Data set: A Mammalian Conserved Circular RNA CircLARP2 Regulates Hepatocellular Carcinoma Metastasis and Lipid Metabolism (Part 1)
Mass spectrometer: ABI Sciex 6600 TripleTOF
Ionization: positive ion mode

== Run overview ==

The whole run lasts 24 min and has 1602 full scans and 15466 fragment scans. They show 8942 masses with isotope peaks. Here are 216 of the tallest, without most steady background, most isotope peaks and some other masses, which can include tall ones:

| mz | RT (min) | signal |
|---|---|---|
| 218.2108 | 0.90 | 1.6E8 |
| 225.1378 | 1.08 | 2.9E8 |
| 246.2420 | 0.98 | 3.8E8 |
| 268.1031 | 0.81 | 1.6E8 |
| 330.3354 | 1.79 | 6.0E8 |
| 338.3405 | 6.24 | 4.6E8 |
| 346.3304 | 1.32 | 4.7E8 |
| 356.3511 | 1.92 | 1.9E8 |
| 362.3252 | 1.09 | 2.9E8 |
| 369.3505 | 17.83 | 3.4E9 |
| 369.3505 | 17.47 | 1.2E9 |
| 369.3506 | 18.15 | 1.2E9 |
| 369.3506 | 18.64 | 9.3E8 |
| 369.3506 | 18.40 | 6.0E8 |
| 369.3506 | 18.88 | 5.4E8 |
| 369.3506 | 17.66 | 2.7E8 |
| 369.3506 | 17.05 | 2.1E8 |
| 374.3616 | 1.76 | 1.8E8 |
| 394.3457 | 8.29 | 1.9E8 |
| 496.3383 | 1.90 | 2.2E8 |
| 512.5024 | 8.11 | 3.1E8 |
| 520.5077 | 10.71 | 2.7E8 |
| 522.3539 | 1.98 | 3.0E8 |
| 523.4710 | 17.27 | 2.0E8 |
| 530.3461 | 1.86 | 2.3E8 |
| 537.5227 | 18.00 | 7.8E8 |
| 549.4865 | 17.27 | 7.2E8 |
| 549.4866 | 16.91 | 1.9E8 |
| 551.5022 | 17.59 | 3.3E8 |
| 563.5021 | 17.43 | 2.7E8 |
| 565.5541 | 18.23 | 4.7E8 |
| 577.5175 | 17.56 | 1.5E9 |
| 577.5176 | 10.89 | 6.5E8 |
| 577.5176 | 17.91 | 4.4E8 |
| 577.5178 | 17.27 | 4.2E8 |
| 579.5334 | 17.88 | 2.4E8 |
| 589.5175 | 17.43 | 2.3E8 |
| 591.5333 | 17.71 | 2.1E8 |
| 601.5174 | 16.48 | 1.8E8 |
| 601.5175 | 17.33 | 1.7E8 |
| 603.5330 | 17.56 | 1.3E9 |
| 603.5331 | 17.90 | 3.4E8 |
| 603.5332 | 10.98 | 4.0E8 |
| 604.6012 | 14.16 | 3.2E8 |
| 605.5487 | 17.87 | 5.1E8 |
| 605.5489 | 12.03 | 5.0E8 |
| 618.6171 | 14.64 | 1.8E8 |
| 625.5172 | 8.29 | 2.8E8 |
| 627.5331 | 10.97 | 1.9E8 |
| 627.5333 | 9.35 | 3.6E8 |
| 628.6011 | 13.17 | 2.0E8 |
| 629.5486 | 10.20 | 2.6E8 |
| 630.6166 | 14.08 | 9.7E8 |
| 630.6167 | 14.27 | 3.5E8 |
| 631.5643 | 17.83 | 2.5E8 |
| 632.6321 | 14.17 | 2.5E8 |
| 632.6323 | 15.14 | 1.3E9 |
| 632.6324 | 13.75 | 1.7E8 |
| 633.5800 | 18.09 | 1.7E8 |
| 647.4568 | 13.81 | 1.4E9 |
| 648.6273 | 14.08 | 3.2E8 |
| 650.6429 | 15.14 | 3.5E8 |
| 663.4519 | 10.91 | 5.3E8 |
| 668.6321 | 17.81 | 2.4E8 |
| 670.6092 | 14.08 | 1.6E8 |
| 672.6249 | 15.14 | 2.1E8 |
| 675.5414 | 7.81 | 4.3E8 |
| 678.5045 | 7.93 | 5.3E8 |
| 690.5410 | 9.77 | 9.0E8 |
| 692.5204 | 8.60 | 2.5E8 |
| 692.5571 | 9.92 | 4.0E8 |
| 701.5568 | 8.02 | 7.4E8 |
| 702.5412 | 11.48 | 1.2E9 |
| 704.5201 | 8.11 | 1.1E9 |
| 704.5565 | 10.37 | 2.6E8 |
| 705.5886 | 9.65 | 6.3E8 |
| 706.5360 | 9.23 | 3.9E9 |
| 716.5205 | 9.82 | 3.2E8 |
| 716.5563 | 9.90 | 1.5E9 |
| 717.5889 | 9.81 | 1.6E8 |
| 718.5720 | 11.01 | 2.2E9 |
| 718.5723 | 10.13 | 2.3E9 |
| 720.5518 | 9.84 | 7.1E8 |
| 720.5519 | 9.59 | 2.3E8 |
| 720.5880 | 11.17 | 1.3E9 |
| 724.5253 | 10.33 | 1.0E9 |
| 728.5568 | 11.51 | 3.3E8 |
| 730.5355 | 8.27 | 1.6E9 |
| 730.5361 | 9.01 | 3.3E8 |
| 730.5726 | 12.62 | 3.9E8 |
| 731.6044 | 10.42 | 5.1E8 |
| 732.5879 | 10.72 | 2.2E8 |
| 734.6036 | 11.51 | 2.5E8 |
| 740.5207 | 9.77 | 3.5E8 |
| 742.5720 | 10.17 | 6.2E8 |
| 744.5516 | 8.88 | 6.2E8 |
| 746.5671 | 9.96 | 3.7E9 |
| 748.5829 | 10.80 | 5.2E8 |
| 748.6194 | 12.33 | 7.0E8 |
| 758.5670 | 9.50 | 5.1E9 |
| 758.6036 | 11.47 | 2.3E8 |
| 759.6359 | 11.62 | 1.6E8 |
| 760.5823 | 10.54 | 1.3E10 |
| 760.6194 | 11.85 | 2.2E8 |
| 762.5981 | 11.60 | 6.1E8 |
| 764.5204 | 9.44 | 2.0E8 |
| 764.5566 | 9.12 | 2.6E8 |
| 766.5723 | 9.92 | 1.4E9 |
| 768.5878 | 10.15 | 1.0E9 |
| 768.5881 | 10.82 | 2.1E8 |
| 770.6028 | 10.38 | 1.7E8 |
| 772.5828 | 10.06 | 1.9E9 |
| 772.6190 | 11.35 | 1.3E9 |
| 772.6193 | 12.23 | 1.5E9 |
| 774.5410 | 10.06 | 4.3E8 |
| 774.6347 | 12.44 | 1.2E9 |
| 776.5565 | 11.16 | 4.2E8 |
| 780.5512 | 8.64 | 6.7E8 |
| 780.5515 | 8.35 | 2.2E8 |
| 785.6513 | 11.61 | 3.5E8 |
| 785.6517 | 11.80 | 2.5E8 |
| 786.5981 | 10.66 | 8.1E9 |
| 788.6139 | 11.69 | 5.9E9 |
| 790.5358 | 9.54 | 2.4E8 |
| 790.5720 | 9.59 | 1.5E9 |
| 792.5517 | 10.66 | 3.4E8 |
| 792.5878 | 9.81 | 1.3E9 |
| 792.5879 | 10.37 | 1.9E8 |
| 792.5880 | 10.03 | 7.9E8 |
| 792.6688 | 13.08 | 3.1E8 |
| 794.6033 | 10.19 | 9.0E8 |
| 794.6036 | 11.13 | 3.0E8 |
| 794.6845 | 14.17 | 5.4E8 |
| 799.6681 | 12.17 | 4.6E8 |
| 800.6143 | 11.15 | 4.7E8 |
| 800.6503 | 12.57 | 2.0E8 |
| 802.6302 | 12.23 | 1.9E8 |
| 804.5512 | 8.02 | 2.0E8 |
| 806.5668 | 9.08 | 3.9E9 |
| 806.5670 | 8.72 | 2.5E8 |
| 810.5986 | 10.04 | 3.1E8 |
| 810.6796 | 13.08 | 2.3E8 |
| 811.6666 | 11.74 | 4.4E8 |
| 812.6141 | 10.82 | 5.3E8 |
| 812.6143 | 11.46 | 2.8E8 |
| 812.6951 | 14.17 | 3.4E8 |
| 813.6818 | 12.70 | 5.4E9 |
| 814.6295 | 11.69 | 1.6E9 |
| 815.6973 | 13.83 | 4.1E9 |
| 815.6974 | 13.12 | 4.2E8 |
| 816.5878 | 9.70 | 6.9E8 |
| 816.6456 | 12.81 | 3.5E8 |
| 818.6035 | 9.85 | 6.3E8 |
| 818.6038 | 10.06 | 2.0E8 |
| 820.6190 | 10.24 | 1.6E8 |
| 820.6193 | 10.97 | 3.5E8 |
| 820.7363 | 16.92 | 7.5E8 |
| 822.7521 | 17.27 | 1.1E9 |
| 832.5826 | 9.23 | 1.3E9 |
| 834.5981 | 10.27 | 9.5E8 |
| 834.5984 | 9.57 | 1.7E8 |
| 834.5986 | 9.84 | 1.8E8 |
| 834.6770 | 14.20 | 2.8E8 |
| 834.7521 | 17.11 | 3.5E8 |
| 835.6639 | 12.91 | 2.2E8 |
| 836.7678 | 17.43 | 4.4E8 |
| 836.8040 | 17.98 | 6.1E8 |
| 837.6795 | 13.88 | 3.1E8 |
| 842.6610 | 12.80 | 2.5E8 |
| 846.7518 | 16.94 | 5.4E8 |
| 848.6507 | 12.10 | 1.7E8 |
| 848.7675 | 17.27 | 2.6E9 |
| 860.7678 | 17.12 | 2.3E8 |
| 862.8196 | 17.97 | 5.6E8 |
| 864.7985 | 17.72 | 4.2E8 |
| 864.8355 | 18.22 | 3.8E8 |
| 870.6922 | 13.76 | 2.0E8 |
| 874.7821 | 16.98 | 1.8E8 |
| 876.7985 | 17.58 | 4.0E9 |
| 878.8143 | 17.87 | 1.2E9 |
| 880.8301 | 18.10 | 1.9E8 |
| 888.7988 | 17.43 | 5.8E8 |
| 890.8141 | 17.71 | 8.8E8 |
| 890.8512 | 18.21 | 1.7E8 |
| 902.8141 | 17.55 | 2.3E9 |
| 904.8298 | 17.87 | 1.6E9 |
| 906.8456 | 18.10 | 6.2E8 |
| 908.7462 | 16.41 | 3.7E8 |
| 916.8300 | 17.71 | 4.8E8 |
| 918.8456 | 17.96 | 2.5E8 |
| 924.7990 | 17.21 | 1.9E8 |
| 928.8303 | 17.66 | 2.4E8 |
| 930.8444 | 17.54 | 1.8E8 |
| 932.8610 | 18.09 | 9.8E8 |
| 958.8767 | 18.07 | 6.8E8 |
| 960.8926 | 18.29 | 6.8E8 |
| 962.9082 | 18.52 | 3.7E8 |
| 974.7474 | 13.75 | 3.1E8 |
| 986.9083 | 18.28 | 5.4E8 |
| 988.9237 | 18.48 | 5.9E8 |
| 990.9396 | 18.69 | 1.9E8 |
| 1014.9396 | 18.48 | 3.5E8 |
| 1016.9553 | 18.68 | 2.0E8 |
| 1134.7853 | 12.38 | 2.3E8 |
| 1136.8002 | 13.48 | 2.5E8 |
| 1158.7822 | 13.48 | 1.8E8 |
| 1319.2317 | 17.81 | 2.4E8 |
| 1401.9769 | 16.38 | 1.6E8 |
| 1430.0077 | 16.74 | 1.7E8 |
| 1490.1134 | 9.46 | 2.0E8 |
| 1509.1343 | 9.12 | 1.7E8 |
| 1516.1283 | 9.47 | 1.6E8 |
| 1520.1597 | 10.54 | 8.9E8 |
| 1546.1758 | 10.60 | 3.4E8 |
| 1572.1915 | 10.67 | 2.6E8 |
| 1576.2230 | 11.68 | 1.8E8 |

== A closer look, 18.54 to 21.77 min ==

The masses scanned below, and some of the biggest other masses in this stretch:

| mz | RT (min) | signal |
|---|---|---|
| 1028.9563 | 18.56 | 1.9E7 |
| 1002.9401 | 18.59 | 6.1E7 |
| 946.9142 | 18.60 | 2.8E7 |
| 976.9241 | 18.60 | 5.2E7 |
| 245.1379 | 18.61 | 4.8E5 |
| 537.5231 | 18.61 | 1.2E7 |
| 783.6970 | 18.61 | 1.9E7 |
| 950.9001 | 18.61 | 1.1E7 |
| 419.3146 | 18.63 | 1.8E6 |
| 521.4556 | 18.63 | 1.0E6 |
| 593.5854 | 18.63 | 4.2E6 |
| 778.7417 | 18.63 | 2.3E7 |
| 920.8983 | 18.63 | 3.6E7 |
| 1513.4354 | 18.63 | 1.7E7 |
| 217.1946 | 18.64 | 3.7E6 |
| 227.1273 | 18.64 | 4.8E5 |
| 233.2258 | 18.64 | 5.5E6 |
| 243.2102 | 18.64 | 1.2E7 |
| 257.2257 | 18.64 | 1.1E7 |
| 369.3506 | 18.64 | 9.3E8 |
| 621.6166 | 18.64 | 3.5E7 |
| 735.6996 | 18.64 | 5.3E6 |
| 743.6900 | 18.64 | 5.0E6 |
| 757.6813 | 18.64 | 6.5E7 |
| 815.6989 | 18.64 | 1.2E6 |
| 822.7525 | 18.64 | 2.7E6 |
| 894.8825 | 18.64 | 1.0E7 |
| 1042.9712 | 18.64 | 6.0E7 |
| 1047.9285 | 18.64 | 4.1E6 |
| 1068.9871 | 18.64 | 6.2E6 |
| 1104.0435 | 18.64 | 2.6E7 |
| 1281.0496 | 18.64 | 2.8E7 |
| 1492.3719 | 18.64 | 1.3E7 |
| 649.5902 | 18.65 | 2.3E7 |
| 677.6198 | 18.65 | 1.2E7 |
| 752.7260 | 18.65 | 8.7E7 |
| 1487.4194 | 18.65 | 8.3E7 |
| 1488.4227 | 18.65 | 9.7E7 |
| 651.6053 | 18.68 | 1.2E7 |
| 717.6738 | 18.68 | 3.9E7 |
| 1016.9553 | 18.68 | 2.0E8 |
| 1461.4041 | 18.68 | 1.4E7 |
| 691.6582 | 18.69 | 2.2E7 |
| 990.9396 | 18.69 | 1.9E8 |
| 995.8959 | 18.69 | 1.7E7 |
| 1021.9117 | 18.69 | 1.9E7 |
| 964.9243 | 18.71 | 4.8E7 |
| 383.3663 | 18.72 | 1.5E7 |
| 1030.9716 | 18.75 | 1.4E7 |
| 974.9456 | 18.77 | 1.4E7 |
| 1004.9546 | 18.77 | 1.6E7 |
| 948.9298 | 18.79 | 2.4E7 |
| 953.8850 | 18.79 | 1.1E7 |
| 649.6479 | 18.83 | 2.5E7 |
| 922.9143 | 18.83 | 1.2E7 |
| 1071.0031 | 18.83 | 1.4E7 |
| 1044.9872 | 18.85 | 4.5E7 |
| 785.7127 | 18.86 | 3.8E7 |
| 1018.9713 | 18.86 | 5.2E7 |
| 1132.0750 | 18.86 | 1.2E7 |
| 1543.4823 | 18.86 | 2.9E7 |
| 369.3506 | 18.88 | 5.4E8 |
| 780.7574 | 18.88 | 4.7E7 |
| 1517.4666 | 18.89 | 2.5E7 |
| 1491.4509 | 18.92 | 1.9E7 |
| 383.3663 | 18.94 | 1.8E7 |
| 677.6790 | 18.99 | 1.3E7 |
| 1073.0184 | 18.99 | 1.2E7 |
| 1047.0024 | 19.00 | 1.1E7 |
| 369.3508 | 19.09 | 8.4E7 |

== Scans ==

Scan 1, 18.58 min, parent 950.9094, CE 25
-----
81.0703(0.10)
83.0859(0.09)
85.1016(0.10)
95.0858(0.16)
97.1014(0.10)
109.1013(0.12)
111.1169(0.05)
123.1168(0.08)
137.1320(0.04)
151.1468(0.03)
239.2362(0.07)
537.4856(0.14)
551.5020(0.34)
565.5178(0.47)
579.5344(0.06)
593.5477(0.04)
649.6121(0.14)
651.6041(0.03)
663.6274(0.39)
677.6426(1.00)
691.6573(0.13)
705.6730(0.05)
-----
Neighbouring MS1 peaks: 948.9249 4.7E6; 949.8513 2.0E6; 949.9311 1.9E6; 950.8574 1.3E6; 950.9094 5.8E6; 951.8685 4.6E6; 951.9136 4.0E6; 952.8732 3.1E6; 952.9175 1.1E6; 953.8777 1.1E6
Level 3: TG 57:0 | C60H116O6 | [M+NH4]+. Sum composition; the individual chains are not resolved.
Assigned peaks:
- 81.0703 = C6H9+
- 83.0859 = C6H11+
- 85.1016 = C6H13+
- 95.0858 = C7H11+
- 97.1014 = C7H13+
- 109.1013 = C8H13+
- 111.1169 = C8H15+
- 123.1168 = C9H15+
- 137.1320 = C10H17+
- 239.2362 = C16H31O+
- 551.5020 = C35H67O4+
- 565.5178 = C36H69O4+
- 579.5344 = C37H71O4+
- 649.6121 = C42H81O4+
- 663.6274 = C43H83O4+
- 677.6426 = C44H85O4+

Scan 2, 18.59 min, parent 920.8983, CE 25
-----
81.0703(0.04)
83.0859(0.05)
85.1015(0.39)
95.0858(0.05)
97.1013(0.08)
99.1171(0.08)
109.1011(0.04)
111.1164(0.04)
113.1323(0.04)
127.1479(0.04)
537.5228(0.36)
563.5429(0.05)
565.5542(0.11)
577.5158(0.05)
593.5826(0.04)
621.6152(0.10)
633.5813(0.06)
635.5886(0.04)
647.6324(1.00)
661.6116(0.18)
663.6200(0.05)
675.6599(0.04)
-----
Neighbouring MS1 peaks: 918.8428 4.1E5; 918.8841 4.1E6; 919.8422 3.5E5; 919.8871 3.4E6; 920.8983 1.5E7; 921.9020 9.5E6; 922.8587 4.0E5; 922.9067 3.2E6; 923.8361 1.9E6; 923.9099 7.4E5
Ion C59H118NO5+, likely [M+NH4]+ of C59H114O5; structure open. Class: Glycerolipids.
Assigned peaks:
- 81.0703 = C6H9+
- 83.0859 = C6H11+
- 85.1015 = C6H13+
- 95.0858 = C7H11+
- 97.1013 = C7H13+
- 99.1171 = C7H15+
- 111.1164 = C8H15+
- 113.1323 = C8H17+
- 127.1479 = C9H19+
- 537.5228 = C35H69O3+
- 565.5542 = C37H73O3+
- 647.6324 = C43H83O3+

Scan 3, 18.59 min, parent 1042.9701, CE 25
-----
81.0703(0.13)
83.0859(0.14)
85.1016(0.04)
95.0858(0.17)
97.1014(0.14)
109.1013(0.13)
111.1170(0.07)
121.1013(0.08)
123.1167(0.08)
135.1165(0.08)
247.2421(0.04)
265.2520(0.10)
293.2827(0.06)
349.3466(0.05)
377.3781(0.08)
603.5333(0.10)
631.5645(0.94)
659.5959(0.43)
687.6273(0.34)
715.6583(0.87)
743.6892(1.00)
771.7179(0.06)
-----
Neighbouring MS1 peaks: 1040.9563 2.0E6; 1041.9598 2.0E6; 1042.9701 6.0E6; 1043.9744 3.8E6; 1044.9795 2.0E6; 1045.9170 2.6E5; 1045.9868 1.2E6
Best ion formula, uncertain: C67H128NO6+.
Assigned peaks:
- 81.0703 = C6H9+
- 83.0859 = C6H11+
- 85.1016 = C6H13+
- 95.0858 = C7H11+
- 97.1014 = C7H13+
- 109.1013 = C8H13+
- 111.1170 = C8H15+
- 121.1013 = C9H13+
- 123.1167 = C9H15+
- 135.1165 = C10H15+
- 265.2520 = C18H33O+
- 349.3466 = C24H45O+
- 377.3781 = C26H49O+
- 603.5333 = C39H71O4+
- 631.5645 = C41H75O4+
- 659.5959 = C43H79O4+
- 687.6273 = C45H83O4+
- 715.6583 = C47H87O4+
- 743.6892 = C49H91O4+

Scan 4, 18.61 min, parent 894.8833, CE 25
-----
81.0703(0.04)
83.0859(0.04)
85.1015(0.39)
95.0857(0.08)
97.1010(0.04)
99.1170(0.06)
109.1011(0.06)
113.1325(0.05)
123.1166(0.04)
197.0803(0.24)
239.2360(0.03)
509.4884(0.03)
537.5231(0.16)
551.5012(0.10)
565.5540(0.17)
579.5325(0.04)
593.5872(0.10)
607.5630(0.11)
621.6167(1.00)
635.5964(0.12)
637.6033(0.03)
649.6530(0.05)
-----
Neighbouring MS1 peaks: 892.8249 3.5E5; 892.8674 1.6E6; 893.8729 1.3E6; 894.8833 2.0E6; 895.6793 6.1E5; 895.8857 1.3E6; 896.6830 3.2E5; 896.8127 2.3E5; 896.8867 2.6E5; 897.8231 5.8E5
Best ion formula, uncertain: C57H116NO5+.
Assigned peaks:
- 81.0703 = C6H9+
- 85.1015 = C6H13+
- 95.0857 = C7H11+
- 97.1010 = C7H13+
- 99.1170 = C7H15+
- 109.1011 = C8H13+
- 113.1325 = C8H17+
- 537.5231 = C35H69O3+
- 565.5540 = C37H73O3+
- 593.5872 = C39H77O3+
- 621.6167 = C41H81O3+

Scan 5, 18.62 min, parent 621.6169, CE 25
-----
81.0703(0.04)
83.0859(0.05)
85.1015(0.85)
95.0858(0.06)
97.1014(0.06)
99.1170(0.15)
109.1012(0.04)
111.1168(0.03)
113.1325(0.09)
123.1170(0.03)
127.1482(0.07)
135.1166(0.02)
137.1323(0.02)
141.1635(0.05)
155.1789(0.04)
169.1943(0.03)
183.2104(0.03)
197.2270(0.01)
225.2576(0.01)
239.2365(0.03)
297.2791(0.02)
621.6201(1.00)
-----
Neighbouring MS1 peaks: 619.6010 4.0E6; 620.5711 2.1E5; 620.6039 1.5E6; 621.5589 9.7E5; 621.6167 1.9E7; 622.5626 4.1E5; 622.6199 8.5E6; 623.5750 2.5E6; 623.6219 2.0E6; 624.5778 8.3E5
Formula only (level 4): ion C41H81O3+; adduct uncertain.
Assigned peaks:
- 81.0703 = C6H9+
- 83.0859 = C6H11+
- 85.1015 = C6H13+
- 95.0858 = C7H11+
- 97.1014 = C7H13+
- 99.1170 = C7H15+
- 109.1012 = C8H13+
- 111.1168 = C8H15+
- 113.1325 = C8H17+
- 127.1482 = C9H19+
- 141.1635 = C10H21+
- 155.1789 = C11H23+
- 239.2365 = C16H31O+
- 621.6201 = C41H81O3+ precursor

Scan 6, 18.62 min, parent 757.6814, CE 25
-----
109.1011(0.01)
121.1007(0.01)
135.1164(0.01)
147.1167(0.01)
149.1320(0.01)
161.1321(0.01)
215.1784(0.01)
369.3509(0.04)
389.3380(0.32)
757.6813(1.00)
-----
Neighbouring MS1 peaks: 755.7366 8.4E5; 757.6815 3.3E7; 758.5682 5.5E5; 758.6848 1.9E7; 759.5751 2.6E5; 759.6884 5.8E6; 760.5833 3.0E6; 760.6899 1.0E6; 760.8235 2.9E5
A weak lead: CE 24:1, C51H90O2, [M+Na]+.
Assigned peaks:
- 147.1167 = C11H15+
- 161.1321 = C12H17+
- 369.3509 = C27H45+
- 389.3380 = C24H46NaO2+
- 757.6813 = C51H90NaO2+ precursor

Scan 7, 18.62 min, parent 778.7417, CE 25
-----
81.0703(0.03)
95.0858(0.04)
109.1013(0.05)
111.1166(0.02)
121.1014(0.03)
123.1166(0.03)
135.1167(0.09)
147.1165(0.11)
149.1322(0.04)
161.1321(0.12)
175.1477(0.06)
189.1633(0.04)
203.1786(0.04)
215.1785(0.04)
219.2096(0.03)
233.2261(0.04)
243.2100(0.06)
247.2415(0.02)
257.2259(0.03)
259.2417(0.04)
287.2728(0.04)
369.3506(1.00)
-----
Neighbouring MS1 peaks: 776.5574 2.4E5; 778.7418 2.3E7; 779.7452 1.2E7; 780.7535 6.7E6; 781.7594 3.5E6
A weak lead: CE 26:2, C53H92O2, [M+NH4]+.
Assigned peaks:
- 95.0858 = C7H11+
- 109.1013 = C8H13+
- 135.1167 = C10H15+
- 147.1165 = C11H15+
- 161.1321 = C12H17+
- 175.1477 = C13H19+
- 243.2100 = C18H27+
- 369.3506 = C27H45+

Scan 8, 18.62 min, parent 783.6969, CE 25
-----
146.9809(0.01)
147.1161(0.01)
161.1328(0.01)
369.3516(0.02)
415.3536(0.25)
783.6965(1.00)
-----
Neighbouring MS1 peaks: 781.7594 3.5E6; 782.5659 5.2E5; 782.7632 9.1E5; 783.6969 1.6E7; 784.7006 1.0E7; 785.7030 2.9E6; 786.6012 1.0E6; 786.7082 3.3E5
Comes out with scan 7, and the two masses fit one molecule, C53H92O2, as [M+NH4]+ there and [M+Na]+ here. A weak lead: CE 26:2, C53H92O2, [M+Na]+. This ion alone may not settle the call.
Assigned peaks:
- 369.3516 = C27H45+
- 415.3536 = C26H48NaO2+
- 783.6965 = C53H92NaO2+ precursor

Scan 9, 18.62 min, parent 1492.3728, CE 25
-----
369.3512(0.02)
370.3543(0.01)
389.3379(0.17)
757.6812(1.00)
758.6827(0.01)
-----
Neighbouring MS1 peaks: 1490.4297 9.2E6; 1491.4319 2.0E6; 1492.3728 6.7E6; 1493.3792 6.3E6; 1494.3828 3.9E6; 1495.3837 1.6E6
Comes out with scan 6, and the two masses fit one molecule, C51H90O2, as [M+Na]+ there and [2M+Na]+ here. So this ion is probably C102H180NaO4+.

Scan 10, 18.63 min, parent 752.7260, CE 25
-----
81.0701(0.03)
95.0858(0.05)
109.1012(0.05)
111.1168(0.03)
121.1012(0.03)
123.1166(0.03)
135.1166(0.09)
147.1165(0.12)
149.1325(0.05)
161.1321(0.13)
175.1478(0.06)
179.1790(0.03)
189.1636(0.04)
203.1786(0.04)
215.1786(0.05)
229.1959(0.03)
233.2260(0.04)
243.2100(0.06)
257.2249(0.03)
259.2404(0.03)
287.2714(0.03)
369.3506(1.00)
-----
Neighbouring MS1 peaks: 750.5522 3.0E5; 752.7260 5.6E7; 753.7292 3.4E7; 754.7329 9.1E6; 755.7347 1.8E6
Elutes with scan 6, and together they fit one molecule, C51H90O2, as [M+Na]+ there and [M+NH4]+ here. cholesteryl ester; CE 24:1; C51H90O2; [M+NH4]+. The chain is known only by its carbons and double bonds.
Assigned peaks:
- 95.0858 = C7H11+
- 109.1012 = C8H13+
- 135.1166 = C10H15+
- 147.1165 = C11H15+
- 149.1325 = C11H17+
- 161.1321 = C12H17+
- 175.1478 = C13H19+
- 189.1636 = C14H21+
- 203.1786 = C15H23+
- 215.1786 = C16H23+
- 243.2100 = C18H27+
- 369.3506 = C27H45+

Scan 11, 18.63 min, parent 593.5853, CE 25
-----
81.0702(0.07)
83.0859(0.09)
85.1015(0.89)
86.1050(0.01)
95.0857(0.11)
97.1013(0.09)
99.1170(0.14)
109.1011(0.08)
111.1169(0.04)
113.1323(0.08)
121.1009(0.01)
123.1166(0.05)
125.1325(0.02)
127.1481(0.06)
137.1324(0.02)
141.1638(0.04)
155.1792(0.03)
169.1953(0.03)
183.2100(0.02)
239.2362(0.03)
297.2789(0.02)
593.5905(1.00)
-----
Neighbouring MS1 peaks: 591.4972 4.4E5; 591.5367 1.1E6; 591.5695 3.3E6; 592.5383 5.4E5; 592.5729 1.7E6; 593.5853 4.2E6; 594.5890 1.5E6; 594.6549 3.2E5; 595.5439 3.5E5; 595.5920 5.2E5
Appears at about the same time as scan 4, whose fragments include this mass, so it may be a piece formed before the scan. Going by this scan only: C39H77O3+ fits the precursor's mass; [M+H]+ of C39H76O3. Structure not assigned.
Assigned peaks:
- 81.0702 = C6H9+
- 83.0859 = C6H11+
- 85.1015 = C6H13+
- 95.0857 = C7H11+
- 97.1013 = C7H13+
- 99.1170 = C7H15+
- 109.1011 = C8H13+
- 111.1169 = C8H15+
- 113.1323 = C8H17+
- 123.1166 = C9H15+
- 127.1481 = C9H19+
- 141.1638 = C10H21+
- 593.5905 = C39H77O3+ precursor

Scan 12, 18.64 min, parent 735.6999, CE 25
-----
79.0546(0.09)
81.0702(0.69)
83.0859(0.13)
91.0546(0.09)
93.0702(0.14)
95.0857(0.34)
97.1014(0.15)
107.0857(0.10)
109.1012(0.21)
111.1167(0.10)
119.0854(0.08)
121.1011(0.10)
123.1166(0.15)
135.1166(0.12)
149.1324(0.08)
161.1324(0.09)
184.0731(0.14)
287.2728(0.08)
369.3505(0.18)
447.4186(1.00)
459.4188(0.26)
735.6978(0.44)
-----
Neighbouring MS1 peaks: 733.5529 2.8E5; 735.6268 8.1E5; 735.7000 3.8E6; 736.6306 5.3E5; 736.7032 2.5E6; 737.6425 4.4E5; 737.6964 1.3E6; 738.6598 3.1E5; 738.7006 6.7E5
Appears at about the same time as scan 10, and the two masses fit one molecule, C51H90O2, as [M+NH4]+ there and [M+H]+ here. That would make the ion C51H91O2+.
Assigned peaks:
- 79.0546 = C6H7+
- 81.0702 = C6H9+
- 83.0859 = C6H11+
- 91.0546 = C7H7+
- 93.0702 = C7H9+
- 95.0857 = C7H11+
- 97.1014 = C7H13+
- 107.0857 = C8H11+
- 109.1012 = C8H13+
- 111.1167 = C8H15+
- 119.0854 = C9H11+
- 121.1011 = C9H13+
- 123.1166 = C9H15+
- 135.1166 = C10H15+
- 149.1324 = C11H17+
- 161.1324 = C12H17+
- 287.2728 = C21H35+
- 369.3505 = C27H45+
- 447.4186 = C30H55O2+
- 459.4188 = C31H55O2+
- 735.6978 = C51H91O2+ precursor

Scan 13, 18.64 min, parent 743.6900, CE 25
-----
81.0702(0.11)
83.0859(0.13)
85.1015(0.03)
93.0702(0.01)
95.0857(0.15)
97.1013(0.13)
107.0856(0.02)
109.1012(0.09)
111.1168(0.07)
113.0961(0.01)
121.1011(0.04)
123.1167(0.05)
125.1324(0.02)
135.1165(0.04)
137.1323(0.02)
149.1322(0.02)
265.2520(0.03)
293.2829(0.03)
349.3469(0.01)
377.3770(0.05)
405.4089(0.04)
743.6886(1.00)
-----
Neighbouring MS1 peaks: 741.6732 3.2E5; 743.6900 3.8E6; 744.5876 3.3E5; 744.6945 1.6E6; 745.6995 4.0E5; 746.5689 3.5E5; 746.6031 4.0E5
Appears at about the same time as scan 3, which has this ion among its fragments, so it may be a piece broken off in the ion source. From this scan alone: Best ion formula, uncertain: C49H91O4+.
Assigned peaks:
- 81.0702 = C6H9+
- 83.0859 = C6H11+
- 85.1015 = C6H13+
- 93.0702 = C7H9+
- 95.0857 = C7H11+
- 97.1013 = C7H13+
- 107.0856 = C8H11+
- 109.1012 = C8H13+
- 111.1168 = C8H15+
- 113.0961 = C7H13O+
- 121.1011 = C9H13+
- 123.1167 = C9H15+
- 125.1324 = C9H17+
- 135.1165 = C10H15+
- 137.1323 = C10H17+
- 149.1322 = C11H17+
- 265.2520 = C18H33O+
- 349.3469 = C24H45O+
- 377.3770 = C26H49O+
- 405.4089 = C28H53O+
- 743.6886 = C49H91O4+ precursor

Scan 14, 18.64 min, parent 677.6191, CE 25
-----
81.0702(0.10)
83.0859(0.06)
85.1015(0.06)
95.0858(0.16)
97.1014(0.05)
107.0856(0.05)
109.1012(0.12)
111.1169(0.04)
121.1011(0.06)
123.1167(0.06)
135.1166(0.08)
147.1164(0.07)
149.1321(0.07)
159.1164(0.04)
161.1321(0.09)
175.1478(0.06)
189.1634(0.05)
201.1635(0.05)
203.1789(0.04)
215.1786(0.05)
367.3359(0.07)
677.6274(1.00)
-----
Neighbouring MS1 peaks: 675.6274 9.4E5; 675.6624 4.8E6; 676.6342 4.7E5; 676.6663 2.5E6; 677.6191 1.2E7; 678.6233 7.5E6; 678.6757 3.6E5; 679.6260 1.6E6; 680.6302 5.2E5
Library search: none. Ranked ion formulas (unconfirmed): C45H82NaO2+, score 0.17. Fragments with one fitting formula: 161.1321 C12H17+, 159.1164 C12H15+, 149.1321 C11H17+, 147.1164 C11H15+, 135.1166 C10H15+, 123.1167 C9H15+, 121.1011 C9H13+, 111.1169 C8H15+, 109.1012 C8H13+, 107.0856 C8H11+, 97.1014 C7H13+, 95.0858 C7H11+, 85.1015 C6H13+, 83.0859 C6H11+, 81.0702 C6H9+.

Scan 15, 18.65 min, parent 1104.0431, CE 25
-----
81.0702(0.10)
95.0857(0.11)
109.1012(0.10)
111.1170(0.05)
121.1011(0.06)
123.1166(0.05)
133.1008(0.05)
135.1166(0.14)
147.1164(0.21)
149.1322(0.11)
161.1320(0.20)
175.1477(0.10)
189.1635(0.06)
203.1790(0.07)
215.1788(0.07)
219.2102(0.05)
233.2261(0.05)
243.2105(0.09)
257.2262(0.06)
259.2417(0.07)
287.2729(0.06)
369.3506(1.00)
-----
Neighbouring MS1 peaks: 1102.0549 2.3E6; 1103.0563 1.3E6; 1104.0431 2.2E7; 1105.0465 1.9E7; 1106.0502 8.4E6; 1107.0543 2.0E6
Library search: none. No formula scored well. Fragments with one fitting formula: 161.1320 C12H17+, 149.1322 C11H17+, 147.1164 C11H15+, 135.1166 C10H15+, 121.1011 C9H13+, 109.1012 C8H13+, 95.0857 C7H11+, 81.0702 C6H9+.

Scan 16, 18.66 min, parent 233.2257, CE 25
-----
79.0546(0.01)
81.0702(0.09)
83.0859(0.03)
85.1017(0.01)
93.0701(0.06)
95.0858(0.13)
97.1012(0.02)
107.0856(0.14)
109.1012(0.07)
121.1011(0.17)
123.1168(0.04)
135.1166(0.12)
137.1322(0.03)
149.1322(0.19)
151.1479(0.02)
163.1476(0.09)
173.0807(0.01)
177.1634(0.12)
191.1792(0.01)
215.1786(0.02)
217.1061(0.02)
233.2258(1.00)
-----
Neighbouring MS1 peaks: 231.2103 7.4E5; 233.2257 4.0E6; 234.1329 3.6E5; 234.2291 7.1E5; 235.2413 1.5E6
Composition C17H29+; not identified further.
Assigned peaks:
- 79.0546 = C6H7+
- 81.0702 = C6H9+
- 83.0859 = C6H11+
- 85.1017 = C6H13+
- 93.0701 = C7H9+
- 95.0858 = C7H11+
- 97.1012 = C7H13+
- 107.0856 = C8H11+
- 109.1012 = C8H13+
- 121.1011 = C9H13+
- 123.1168 = C9H15+
- 135.1166 = C10H15+ (C7H14 lost)
- 137.1322 = C10H17+ (C7H12 lost)
- 149.1322 = C11H17+ (C6H12 lost)
- 151.1479 = C11H19+ (C6H10 lost)
- 163.1476 = C12H19+ (C5H10 lost)
- 177.1634 = C13H21+ (C4H8 lost)
- 191.1792 = C14H23+ (C3H6 lost)
- 233.2258 = C17H29+ precursor

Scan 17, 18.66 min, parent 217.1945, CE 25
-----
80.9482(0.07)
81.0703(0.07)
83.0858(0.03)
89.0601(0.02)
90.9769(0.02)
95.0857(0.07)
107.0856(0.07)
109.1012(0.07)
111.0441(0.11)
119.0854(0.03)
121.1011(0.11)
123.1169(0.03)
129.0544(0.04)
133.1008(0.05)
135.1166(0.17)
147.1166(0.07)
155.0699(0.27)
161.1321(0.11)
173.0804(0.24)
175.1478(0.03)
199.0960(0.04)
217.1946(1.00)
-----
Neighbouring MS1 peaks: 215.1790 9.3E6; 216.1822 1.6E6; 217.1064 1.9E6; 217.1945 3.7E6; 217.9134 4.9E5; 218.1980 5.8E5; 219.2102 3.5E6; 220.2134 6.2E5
Composition C16H25+; not identified further.
Assigned peaks:
- 81.0703 = C6H9+
- 83.0858 = C6H11+
- 95.0857 = C7H11+
- 107.0856 = C8H11+
- 109.1012 = C8H13+
- 119.0854 = C9H11+ (C7H14 lost)
- 121.1011 = C9H13+ (C7H12 lost)
- 123.1169 = C9H15+ (C7H10 lost)
- 133.1008 = C10H13+ (C6H12 lost)
- 135.1166 = C10H15+ (C6H10 lost)
- 147.1166 = C11H15+ (C5H10 lost)
- 161.1321 = C12H17+ (C4H8 lost)
- 175.1478 = C13H19+ (C3H6 lost)
- 217.1946 = C16H25+ precursor

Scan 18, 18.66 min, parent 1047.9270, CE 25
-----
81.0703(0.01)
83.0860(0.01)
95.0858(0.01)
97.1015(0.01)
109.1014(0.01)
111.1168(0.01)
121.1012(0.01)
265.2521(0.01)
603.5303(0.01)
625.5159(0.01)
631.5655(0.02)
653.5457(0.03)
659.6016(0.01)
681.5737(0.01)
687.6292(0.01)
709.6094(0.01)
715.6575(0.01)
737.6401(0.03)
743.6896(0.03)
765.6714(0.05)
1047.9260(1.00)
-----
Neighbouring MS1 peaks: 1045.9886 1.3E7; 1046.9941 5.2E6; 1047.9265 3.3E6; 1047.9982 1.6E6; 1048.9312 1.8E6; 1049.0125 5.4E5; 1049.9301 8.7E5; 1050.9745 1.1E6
Best ion formula, uncertain: C67H124NaO6+.
Assigned peaks:
- 81.0703 = C6H9+
- 83.0860 = C6H11+
- 95.0858 = C7H11+
- 97.1015 = C7H13+
- 109.1014 = C8H13+
- 111.1168 = C8H15+
- 121.1012 = C9H13+
- 265.2521 = C18H33O+
- 625.5159 = C39H70NaO4+
- 687.6292 = C45H83O4+
- 709.6094 = C45H82NaO4+
- 715.6575 = C45H88NaO4+
- 737.6401 = C47H86NaO4+
- 765.6714 = C49H90NaO4+
- 1047.9260 = C67H124NaO6+ precursor

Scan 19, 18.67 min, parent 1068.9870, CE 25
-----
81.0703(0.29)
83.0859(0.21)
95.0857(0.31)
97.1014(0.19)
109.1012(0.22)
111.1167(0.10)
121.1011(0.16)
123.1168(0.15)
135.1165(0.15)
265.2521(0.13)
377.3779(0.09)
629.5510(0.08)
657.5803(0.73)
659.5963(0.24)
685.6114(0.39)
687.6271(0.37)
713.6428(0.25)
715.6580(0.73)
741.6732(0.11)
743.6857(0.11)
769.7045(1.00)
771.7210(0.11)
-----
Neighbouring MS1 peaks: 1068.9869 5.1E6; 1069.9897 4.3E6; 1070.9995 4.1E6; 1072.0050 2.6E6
Composition C69H130NO6+; not identified further. Class: Glycerolipids.
Assigned peaks:
- 81.0703 = C6H9+
- 83.0859 = C6H11+
- 95.0857 = C7H11+
- 97.1014 = C7H13+
- 109.1012 = C8H13+
- 111.1167 = C8H15+
- 121.1011 = C9H13+
- 123.1168 = C9H15+
- 135.1165 = C10H15+
- 265.2521 = C18H33O+
- 377.3779 = C26H49O+
- 629.5510 = C41H73O4+
- 657.5803 = C43H77O4+
- 659.5963 = C43H79O4+
- 685.6114 = C45H81O4+
- 687.6271 = C45H83O4+
- 713.6428 = C47H85O4+
- 715.6580 = C47H87O4+
- 771.7210 = C51H95O4+

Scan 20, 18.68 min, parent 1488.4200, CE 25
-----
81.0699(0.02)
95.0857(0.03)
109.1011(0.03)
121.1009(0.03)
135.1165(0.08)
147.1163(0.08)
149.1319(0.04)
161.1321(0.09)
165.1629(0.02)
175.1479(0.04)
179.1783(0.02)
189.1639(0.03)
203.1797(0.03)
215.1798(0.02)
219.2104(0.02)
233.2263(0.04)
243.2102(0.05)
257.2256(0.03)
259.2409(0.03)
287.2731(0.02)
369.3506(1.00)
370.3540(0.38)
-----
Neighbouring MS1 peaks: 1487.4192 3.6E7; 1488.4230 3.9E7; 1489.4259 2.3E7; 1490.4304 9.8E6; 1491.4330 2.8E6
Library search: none. No formula scored well. Fragments with one fitting formula: 161.1321 C12H17+, 135.1165 C10H15+.

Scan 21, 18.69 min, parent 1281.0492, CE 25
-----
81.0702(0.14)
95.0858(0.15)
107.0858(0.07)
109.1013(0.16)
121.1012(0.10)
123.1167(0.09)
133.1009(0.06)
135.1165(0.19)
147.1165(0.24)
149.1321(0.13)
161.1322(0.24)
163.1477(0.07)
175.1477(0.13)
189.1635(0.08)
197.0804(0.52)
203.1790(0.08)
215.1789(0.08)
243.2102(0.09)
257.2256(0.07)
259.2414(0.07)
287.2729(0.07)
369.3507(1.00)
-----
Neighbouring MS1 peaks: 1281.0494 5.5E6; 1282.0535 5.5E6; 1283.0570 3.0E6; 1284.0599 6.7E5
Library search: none. No formula scored well. Fragments with one fitting formula: 163.1477 C12H19+, 161.1322 C12H17+, 149.1321 C11H17+, 147.1165 C11H15+, 135.1165 C10H15+, 133.1009 C10H13+, 123.1167 C9H15+, 121.1012 C9H13+, 109.1013 C8H13+, 107.0858 C8H11+, 95.0858 C7H11+, 81.0702 C6H9+.

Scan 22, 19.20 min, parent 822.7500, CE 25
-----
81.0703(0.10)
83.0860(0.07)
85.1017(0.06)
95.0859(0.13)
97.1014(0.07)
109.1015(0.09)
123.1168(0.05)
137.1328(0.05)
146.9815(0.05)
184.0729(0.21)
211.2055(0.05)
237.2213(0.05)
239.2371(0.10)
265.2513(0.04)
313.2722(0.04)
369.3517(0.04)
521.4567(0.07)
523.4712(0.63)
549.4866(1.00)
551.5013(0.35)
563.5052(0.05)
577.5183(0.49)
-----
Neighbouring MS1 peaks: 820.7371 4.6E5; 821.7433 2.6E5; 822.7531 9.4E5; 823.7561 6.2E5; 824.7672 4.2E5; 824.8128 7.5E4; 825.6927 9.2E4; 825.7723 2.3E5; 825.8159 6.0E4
Lipid: TG 48:1 (C51H96O6, [M+NH4]+). Only the total of carbons and double bonds is known.
Assigned peaks:
- 81.0703 = C6H9+
- 83.0860 = C6H11+
- 85.1017 = C6H13+
- 95.0859 = C7H11+
- 97.1014 = C7H13+
- 109.1015 = C8H13+
- 123.1168 = C9H15+
- 137.1328 = C10H17+
- 211.2055 = C14H27O+
- 237.2213 = C16H29O+
- 239.2371 = C16H31O+
- 369.3517 = C27H45+
- 521.4567 = C33H61O4+
- 523.4712 = C33H63O4+
- 549.4866 = C35H65O4+
- 563.5052 = C36H67O4+
- 577.5183 = C37H69O4+

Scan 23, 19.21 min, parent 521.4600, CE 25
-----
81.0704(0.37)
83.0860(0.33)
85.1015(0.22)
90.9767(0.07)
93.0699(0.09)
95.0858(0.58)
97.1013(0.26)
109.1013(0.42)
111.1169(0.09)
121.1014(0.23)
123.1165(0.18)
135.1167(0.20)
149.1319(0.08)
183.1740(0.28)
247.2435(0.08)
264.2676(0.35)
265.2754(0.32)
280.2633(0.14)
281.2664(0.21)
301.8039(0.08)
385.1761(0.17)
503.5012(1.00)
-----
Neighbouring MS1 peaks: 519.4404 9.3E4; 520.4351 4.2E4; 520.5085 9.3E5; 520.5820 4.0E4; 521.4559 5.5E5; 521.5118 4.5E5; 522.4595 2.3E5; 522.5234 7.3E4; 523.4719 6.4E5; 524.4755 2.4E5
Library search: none. No formula scored well. Fragments with one fitting formula: 135.1167 C10H15+, 123.1165 C9H15+, 121.1014 C9H13+, 111.1169 C8H15+, 109.1013 C8H13+, 97.1013 C7H13+, 95.0858 C7H11+, 93.0699 C7H9+, 85.1015 C6H13+, 83.0860 C6H11+, 81.0704 C6H9+.

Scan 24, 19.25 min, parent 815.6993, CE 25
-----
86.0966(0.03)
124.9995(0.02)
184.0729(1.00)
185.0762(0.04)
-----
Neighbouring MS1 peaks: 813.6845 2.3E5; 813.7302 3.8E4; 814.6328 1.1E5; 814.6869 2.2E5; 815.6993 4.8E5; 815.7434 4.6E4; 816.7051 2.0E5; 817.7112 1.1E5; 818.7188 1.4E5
Ion C47H96N2O6P+, likely [M+H]+ of C47H95N2O6P; structure open. Class: Sphingolipids.
Assigned peaks:
- 184.0729 = C5H15NO4P+

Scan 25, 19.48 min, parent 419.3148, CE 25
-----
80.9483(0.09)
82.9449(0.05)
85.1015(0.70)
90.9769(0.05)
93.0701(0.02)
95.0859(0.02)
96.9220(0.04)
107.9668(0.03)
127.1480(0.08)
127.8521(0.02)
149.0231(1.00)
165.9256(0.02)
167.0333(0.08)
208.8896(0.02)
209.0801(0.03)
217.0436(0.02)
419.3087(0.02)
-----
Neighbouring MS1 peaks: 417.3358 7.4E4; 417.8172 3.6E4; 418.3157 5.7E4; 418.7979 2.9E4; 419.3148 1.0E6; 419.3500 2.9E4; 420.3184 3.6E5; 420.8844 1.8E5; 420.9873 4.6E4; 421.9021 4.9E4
[M+H]+ of C26H42O4; a weak lead is Diisononyl phthalate, CC(C)CCCCCCOC(=O)c1ccccc1C(=O)OCCCCCCC(C)C or something close to it. Class: Benzene and substituted derivatives.
Assigned peaks:
- 85.1015 = C6H13+
- 127.1480 = C9H19+
- 149.0231 = C8H5O3+
- 167.0333 = C8H7O4+

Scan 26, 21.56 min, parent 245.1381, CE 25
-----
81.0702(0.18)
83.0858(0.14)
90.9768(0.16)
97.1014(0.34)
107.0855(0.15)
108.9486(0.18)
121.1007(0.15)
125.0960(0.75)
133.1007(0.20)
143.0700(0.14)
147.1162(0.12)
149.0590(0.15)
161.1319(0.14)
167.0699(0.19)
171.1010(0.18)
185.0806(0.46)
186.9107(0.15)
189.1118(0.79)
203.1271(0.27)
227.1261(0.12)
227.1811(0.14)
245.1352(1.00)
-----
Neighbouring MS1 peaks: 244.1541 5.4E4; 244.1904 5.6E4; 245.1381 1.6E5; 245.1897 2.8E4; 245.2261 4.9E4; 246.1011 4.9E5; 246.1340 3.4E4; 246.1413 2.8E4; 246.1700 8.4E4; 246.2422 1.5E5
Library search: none. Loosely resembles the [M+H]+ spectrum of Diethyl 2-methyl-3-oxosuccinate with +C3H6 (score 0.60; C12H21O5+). Ranked ion formulas (unconfirmed): C12H21O5+, score 0.90. Top candidate: [M+H]+ of C12H20O5. Under C12H21O5+: fragment formulas: 203.1271 C10H19O4+, 189.1118 C9H17O4+, 185.0806 C9H13O4+, 171.1010 C9H15O3+, 167.0699 C9H11O3+, 149.0590 C9H9O2+, 147.1162 C11H15+, 143.0700 C7H11O3+, 133.1007 C10H13+, 125.0960 C8H13O+, 121.1007 C9H13+, 107.0855 C8H11+, 97.1014 C7H13+, 83.0858 C6H11+, 81.0702 C6H9+. Precursor loses C2H2O to 203.1271, C6H10O5 to 83.0858.

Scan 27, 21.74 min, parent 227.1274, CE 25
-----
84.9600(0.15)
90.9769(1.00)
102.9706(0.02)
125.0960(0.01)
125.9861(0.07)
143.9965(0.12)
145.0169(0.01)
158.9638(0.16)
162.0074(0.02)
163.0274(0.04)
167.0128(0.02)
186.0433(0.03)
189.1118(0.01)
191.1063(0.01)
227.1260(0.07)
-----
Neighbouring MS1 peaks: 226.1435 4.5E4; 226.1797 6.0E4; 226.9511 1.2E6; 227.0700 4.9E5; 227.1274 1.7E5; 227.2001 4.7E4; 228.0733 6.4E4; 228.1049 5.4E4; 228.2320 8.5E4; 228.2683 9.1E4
Composition C12H19O4+; not identified further. Possibly formed in the source. Much of the strong signal is not assigned to this ion. The spectrum may be mixed.

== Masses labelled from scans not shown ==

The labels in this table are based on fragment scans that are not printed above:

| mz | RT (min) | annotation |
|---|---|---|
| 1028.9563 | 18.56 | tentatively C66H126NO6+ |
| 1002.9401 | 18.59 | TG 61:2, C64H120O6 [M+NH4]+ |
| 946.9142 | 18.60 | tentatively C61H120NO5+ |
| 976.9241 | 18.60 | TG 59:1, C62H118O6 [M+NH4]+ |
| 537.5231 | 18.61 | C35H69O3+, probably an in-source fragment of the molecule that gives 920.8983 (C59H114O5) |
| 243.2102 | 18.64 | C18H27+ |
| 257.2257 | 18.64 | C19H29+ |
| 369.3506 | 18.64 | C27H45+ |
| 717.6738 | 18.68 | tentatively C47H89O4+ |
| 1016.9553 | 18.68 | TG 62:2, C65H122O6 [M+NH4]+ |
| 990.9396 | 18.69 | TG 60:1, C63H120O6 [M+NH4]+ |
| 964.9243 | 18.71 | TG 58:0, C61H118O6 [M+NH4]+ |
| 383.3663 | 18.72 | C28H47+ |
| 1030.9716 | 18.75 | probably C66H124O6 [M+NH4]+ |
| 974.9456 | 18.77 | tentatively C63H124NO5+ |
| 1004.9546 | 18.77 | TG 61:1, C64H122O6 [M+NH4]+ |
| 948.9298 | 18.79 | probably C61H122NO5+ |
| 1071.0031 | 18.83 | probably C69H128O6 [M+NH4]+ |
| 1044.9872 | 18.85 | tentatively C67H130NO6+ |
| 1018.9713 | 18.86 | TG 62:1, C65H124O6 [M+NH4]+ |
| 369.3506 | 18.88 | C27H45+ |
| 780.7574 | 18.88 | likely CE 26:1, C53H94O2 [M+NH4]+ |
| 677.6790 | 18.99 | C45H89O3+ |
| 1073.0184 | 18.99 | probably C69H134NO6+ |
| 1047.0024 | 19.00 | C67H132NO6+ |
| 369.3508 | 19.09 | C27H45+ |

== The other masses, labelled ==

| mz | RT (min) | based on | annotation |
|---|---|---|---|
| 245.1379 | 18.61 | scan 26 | unassigned |
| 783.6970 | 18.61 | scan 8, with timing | probably [M+Na]+ of the molecule that gives 778.7417 (tentatively CE 26:2) |
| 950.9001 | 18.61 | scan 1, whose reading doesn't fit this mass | unassigned |
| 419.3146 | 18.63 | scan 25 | tentatively Diisononyl phthalate or an isomer, C26H42O4 [M+H]+, usually a lab contaminant |
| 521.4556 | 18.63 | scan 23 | unassigned |
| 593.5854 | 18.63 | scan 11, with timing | C39H77O3+, probably an in-source fragment of the molecule that gives 894.8825 (tentatively C57H116NO5+) |
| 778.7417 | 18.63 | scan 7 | tentatively CE 26:2, C53H92O2 [M+NH4]+ |
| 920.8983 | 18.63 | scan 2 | probably C59H114O5 [M+NH4]+ |
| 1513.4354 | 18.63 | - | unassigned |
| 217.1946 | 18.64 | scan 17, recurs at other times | C16H25+ (perhaps background, or a peak's tail) |
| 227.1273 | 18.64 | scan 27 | probably C12H19O4+ (the spectrum may be mixed) |
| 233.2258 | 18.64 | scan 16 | C17H29+ |
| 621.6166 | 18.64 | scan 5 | C41H81O3+ |
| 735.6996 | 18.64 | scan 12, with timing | probably [M+H]+ of the molecule that gives 752.7260 (CE 24:1) |
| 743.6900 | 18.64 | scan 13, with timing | C49H91O4+, probably an in-source fragment of the molecule that gives 1042.9712 (tentatively C67H128NO6+) |
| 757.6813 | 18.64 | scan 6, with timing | probably [M+Na]+ of the molecule that gives 752.7260 (CE 24:1) |
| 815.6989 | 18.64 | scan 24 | probably C47H95N2O6P [M+H]+ |
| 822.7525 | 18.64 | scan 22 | TG 48:1, C51H96O6 [M+NH4]+ |
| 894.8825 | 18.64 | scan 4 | tentatively C57H116NO5+ |
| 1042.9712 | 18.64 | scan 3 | tentatively C67H128NO6+ |
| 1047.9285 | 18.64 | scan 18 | tentatively C67H124NaO6+ |
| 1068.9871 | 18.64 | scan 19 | C69H130NO6+ |
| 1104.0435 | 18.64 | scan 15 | unassigned |
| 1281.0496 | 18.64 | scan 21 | unassigned |
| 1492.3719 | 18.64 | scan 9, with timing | probably [2M+Na]+ of the molecule that gives 752.7260 (CE 24:1) |
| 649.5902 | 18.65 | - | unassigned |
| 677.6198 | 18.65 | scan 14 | unassigned |
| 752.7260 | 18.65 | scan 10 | CE 24:1, C51H90O2 [M+NH4]+ |
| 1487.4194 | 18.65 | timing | probably [2M+NH4]+ of the molecule that gives 752.7260 (CE 24:1) |
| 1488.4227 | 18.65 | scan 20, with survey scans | probably an isotope peak of 1487.4194 |
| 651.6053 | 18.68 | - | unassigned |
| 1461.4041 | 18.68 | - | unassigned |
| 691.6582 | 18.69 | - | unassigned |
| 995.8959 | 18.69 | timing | probably [M+Na]+ of the molecule that gives 990.9396 (TG 60:1) |
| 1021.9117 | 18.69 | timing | probably [M+Na]+ of the molecule that gives 1016.9553 (TG 62:2) |
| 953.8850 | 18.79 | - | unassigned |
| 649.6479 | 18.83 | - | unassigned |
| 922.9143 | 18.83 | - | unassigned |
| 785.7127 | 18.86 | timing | probably [M+Na]+ of the molecule that gives 780.7574 (likely CE 26:1) |
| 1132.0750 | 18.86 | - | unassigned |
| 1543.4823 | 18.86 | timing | probably [2M+NH4]+ of the molecule that gives 780.7574 (likely CE 26:1) |
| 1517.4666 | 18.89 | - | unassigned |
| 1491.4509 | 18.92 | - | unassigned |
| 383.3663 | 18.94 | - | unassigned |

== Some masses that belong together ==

- At 18.63 min, 2 masses probably come from one molecule, tentatively CE 26:2 (C53H92O2): 778.7417 [M+NH4]+ and 783.6970 [M+Na]+.
- At 18.63 min, 2 masses probably come from one molecule, C59H114O5: 920.8983 [M+NH4]+ and 537.5231 fragment.
- At 18.65 min, 5 masses probably come from one molecule, CE 24:1 (C51H90O2): 752.7260 [M+NH4]+, 735.6996 [M+H]+, 757.6813 [M+Na]+, 1492.3719 [2M+Na]+ and 1487.4194 [2M+NH4]+.
- At 18.68 min, 2 masses probably come from one molecule, TG 62:2 (C65H122O6): 1016.9553 [M+NH4]+ and 1021.9117 [M+Na]+.
- At 18.69 min, 2 masses probably come from one molecule, TG 60:1 (C63H120O6): 990.9396 [M+NH4]+ and 995.8959 [M+Na]+.
- At 18.88 min, 3 masses probably come from one molecule, likely CE 26:1 (C53H94O2): 780.7574 [M+NH4]+, 785.7127 [M+Na]+ and 1543.4823 [2M+NH4]+.